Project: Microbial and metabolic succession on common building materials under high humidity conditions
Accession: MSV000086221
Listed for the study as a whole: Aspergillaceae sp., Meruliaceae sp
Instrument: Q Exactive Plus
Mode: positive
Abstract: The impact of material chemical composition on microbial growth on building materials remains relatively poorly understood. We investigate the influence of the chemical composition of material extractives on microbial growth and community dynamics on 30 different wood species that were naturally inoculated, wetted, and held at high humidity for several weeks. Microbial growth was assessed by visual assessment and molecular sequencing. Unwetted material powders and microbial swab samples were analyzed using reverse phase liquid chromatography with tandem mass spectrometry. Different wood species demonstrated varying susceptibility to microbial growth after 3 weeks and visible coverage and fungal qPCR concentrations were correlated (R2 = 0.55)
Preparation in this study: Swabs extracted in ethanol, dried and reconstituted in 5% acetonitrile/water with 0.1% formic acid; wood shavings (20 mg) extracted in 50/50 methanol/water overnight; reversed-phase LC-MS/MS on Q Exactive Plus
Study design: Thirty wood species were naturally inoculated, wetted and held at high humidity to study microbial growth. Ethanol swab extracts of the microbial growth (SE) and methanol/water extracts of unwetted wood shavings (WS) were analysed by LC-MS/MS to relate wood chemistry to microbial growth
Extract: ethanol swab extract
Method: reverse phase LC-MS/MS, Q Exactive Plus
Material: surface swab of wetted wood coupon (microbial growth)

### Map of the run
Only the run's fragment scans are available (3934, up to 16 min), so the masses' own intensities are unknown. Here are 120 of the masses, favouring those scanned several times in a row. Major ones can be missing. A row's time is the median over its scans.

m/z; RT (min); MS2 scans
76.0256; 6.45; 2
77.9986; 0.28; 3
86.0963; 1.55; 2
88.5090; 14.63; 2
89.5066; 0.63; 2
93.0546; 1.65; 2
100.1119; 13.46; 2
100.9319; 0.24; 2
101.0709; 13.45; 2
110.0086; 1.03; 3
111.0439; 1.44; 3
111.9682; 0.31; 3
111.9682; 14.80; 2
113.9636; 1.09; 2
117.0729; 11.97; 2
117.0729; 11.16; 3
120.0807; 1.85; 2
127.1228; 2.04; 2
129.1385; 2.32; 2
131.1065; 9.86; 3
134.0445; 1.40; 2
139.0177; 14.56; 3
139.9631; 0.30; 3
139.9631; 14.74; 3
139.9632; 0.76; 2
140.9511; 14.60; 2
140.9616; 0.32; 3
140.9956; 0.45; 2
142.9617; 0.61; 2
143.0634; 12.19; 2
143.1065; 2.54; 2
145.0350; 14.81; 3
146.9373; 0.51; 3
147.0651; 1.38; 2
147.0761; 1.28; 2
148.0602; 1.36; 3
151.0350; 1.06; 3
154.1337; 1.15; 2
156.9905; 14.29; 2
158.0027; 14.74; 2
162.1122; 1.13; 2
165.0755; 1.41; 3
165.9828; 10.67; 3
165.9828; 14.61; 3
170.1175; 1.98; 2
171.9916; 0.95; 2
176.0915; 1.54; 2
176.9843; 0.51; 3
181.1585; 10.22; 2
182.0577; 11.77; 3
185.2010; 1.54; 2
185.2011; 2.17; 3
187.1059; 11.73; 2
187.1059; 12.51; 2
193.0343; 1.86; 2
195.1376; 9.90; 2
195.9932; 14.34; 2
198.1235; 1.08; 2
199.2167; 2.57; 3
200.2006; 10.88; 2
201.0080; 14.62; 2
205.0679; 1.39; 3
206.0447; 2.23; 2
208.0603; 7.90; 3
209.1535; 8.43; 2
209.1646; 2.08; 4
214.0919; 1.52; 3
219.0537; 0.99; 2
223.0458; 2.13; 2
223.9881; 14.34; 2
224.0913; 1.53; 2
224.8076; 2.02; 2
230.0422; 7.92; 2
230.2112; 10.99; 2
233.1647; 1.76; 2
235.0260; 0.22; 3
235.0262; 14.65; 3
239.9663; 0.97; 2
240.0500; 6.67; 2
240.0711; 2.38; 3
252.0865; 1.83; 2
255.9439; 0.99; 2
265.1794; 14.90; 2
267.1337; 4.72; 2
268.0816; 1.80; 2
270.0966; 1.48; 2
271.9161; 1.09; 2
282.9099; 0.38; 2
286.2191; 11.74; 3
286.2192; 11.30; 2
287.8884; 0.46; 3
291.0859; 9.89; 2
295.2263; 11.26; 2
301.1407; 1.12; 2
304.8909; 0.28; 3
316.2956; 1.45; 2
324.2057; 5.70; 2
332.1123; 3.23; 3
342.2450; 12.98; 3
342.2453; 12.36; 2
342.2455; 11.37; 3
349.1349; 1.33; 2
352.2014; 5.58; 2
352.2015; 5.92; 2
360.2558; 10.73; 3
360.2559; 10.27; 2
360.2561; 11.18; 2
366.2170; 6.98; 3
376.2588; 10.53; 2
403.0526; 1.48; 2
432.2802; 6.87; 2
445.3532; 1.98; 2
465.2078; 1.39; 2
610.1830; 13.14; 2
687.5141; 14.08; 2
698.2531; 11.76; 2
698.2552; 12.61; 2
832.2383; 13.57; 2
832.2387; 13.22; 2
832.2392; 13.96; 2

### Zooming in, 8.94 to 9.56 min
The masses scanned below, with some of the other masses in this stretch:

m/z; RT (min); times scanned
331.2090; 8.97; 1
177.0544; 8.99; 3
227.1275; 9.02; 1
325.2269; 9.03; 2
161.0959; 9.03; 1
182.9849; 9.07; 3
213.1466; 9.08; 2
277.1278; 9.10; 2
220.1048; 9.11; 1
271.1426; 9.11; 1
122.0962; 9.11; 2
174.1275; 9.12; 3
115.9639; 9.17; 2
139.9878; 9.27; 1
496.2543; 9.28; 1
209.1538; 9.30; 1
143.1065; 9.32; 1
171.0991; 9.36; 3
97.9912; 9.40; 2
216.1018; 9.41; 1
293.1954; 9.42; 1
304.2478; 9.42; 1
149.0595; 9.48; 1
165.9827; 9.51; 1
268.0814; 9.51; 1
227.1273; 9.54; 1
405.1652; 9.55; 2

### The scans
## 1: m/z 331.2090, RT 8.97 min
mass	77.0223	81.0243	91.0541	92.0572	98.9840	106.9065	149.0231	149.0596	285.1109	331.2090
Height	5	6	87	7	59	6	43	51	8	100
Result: [M+Na]+ of C15H32O6; a weak lead is PPG (5), CC(O)COC(C)COC(C)COC(C)COC(C)CO or something close to it. This ion alone may not settle the call.

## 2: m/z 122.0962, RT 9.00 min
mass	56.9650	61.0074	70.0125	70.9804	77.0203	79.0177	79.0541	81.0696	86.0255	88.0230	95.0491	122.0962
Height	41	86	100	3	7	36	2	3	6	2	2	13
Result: Ion formula probably C8H12N+. Possibly formed in the source. Some main peaks are unassigned, so the spectrum may be mixed.

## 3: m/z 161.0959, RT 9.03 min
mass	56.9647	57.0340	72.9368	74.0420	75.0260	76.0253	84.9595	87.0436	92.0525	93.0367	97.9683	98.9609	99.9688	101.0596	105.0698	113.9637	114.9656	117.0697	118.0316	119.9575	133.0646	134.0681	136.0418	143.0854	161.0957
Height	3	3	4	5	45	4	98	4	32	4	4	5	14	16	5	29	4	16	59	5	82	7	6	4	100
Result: Ion formula probably C11H13O+. Possibly formed in the source. Some main peaks are unassigned, so the spectrum may be mixed.

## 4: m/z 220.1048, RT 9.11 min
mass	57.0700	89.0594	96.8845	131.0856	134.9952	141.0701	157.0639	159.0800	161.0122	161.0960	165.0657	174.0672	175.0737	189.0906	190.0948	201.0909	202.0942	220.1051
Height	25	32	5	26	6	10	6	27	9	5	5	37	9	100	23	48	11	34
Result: Ion formula probably C13H15O3+. What was isolated is the M+1 isotope of that ion.

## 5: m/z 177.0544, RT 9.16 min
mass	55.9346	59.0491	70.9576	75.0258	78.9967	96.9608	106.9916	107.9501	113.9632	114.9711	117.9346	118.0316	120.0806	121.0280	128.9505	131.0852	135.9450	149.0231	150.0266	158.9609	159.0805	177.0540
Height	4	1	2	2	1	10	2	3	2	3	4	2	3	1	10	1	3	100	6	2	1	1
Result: [M+H-H2O]+ of C10H10O4; best candidate, uncertain: Monoethyl phthalate, CCOC(=O)c1ccccc1C(=O)O.
Candidates for C10H10O4 [M+H-H2O]+, with the chance of each:
Monoethyl phthalate, CCOC(=O)c1ccccc1C(=O)O: 52%
other: 48%

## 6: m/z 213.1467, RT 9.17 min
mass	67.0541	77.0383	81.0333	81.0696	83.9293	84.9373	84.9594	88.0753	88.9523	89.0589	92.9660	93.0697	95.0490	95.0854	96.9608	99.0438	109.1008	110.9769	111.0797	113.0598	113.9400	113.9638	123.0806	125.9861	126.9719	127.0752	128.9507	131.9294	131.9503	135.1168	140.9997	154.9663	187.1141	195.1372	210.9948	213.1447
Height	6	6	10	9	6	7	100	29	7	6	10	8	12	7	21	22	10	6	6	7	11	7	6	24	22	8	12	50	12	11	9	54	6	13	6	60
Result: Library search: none. Formula: undetermined. Neutral losses: H2O to 195.1372. Fragments with one fitting formula: 135.1168 C10H15+, 109.1008 C8H13+, 99.0438 C5H7O2+, 95.0490 C6H7O+, 81.0333 C5H5O+.

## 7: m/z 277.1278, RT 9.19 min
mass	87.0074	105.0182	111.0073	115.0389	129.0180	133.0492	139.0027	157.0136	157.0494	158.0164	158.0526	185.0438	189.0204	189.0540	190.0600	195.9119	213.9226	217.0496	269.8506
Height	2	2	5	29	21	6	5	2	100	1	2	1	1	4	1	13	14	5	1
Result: [M+H]+ of C12H20O7; best candidate, uncertain: Triethyl citrate, CCOC(=O)CC(O)(CC(=O)OCC)C(=O)OCC. Likely class: Carboxylic acids and derivatives.
Candidates for C12H20O7 [M+H]+, with the chance of each:
Triethyl citrate, CCOC(=O)CC(O)(CC(=O)OCC)C(=O)OCC: 62%
triethyl 1-hydroxypropane-1,2,3-tricarboxylate, CCOC(=O)CC(C(=O)OCC)C(O)C(=O)OCC: 3%
2,5-diethoxy-3-ethoxycarbonyl-5-oxopentanoic acid, CCOC(=O)CC(C(=O)OCC)C(OCC)C(=O)O: 3%
other: 32%

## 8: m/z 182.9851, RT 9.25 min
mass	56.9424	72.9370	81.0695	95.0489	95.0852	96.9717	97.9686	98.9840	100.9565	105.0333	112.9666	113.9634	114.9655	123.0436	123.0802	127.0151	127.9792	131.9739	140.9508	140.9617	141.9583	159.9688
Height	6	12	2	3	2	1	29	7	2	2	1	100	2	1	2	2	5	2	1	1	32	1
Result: Reads as inorganic or metal-containing ion.

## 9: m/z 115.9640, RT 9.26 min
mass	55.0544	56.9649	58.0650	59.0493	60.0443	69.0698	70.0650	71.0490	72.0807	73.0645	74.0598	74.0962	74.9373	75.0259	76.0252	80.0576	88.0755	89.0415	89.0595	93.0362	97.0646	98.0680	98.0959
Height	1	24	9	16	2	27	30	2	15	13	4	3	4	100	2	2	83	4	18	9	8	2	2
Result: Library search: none. Formula: undetermined.

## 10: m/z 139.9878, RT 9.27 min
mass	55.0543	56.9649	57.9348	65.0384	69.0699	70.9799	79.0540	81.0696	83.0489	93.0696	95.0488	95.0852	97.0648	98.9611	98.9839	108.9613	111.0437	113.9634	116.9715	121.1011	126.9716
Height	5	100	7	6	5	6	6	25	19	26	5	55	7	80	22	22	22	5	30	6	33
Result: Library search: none. Formula: undetermined.

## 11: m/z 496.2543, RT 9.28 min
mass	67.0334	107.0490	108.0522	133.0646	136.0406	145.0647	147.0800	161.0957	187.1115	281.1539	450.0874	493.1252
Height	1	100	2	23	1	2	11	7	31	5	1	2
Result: Fragment formulas: 187.1115 C13H15O+, 147.0800 C10H11O+, 133.0646 C9H9O+, 107.0490 C7H7O+. [M+NH4]+ of C25H34O9; a weak lead is OCC1OC(OC(CCc2ccc(O)cc2)CC(O)CCc2ccc(O)cc2)C(O)C(O)C1O or something close to it.

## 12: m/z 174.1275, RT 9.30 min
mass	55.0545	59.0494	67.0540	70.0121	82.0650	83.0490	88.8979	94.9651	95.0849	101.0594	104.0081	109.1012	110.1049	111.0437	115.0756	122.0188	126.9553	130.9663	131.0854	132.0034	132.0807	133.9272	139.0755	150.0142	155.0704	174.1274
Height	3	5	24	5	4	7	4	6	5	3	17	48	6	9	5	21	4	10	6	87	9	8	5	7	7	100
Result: The ion is C12H16N+. This scan alone may not settle the call.

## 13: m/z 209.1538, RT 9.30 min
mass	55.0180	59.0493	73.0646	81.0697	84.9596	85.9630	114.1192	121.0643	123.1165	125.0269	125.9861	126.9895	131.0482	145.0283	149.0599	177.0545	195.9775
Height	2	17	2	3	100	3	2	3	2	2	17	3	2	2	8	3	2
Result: The ion is C13H21O2+. This scan alone may not settle the call. Some main peaks are unassigned, so the spectrum may be mixed.

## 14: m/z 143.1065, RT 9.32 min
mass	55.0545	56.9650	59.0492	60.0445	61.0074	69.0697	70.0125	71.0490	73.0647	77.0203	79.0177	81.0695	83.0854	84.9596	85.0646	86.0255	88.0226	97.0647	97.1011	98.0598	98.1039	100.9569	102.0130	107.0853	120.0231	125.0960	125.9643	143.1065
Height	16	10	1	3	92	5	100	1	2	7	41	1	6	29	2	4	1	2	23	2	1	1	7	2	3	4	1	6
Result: Assigned ions: 97.1011 C7H13+, 55.0545 C4H7+. Likely formula C8H14O2 ([M+H]+, ion C8H15O2+). Some main peaks are unassigned, so the spectrum may be mixed.

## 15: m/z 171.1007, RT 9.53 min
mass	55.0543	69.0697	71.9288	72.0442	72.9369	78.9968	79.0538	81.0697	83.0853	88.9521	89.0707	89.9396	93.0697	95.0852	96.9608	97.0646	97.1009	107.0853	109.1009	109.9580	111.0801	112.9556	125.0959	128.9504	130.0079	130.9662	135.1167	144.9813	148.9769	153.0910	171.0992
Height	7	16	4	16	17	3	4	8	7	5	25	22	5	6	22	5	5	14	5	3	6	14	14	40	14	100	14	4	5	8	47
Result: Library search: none. Formula: undetermined. Neutral losses: CH2O2 to 125.0959, CH2O2 + H2O to 107.0853. Fragments with one fitting formula: 153.0910 C9H13O2+, 125.0959 C8H13O+, 107.0853 C8H11+, 81.0697 C6H9+, 69.0697 C5H9+.

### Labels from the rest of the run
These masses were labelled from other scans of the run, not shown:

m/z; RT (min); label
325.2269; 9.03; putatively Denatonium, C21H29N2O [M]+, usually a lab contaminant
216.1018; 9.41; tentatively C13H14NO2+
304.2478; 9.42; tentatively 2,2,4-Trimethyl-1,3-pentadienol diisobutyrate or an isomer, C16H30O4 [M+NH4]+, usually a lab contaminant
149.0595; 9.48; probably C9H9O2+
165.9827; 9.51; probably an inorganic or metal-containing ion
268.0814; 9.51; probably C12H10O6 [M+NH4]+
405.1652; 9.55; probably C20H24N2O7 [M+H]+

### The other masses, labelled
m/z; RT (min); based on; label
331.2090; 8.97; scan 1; tentatively PPG (5) or an isomer, C15H32O6 [M+Na]+, usually a lab contaminant
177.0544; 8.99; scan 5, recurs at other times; tentatively Monoethyl phthalate, C10H10O4 [M+H-H2O]+, usually a lab contaminant (perhaps background, or a peak's tail)
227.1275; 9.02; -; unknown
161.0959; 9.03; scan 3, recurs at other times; tentatively C11H13O+ (the spectrum may be mixed) (perhaps background, or a peak's tail)
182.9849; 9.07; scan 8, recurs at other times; probably an inorganic or metal-containing ion (perhaps background, or a peak's tail)
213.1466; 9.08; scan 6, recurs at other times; unknown (perhaps background, or a peak's tail)
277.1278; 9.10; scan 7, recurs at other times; tentatively Triethyl citrate, C12H20O7 [M+H]+, usually a lab contaminant (perhaps background, or a peak's tail)
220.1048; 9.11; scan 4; perhaps an isotope peak of C13H15O3+
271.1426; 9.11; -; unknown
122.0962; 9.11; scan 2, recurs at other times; tentatively C8H12N+ (the spectrum may be mixed) (perhaps background, or a peak's tail)
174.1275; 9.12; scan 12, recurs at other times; probably C12H16N+ (perhaps background, or a peak's tail)
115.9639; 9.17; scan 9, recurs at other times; unknown (perhaps background, or a peak's tail)
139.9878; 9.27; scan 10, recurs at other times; unknown (perhaps background, or a peak's tail)
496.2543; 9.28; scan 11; tentatively OCC1OC(OC(CCc2ccc(O)cc2)CC(O)CCc2ccc(O)cc2)C(O)C(O)C1O or an isomer, C25H34O9 [M+NH4]+
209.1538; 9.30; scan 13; probably C13H21O2+ (the spectrum may be mixed)
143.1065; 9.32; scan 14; probably C8H14O2 [M+H]+ (the spectrum may be mixed)
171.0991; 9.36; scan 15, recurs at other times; unknown (perhaps background, or a peak's tail)
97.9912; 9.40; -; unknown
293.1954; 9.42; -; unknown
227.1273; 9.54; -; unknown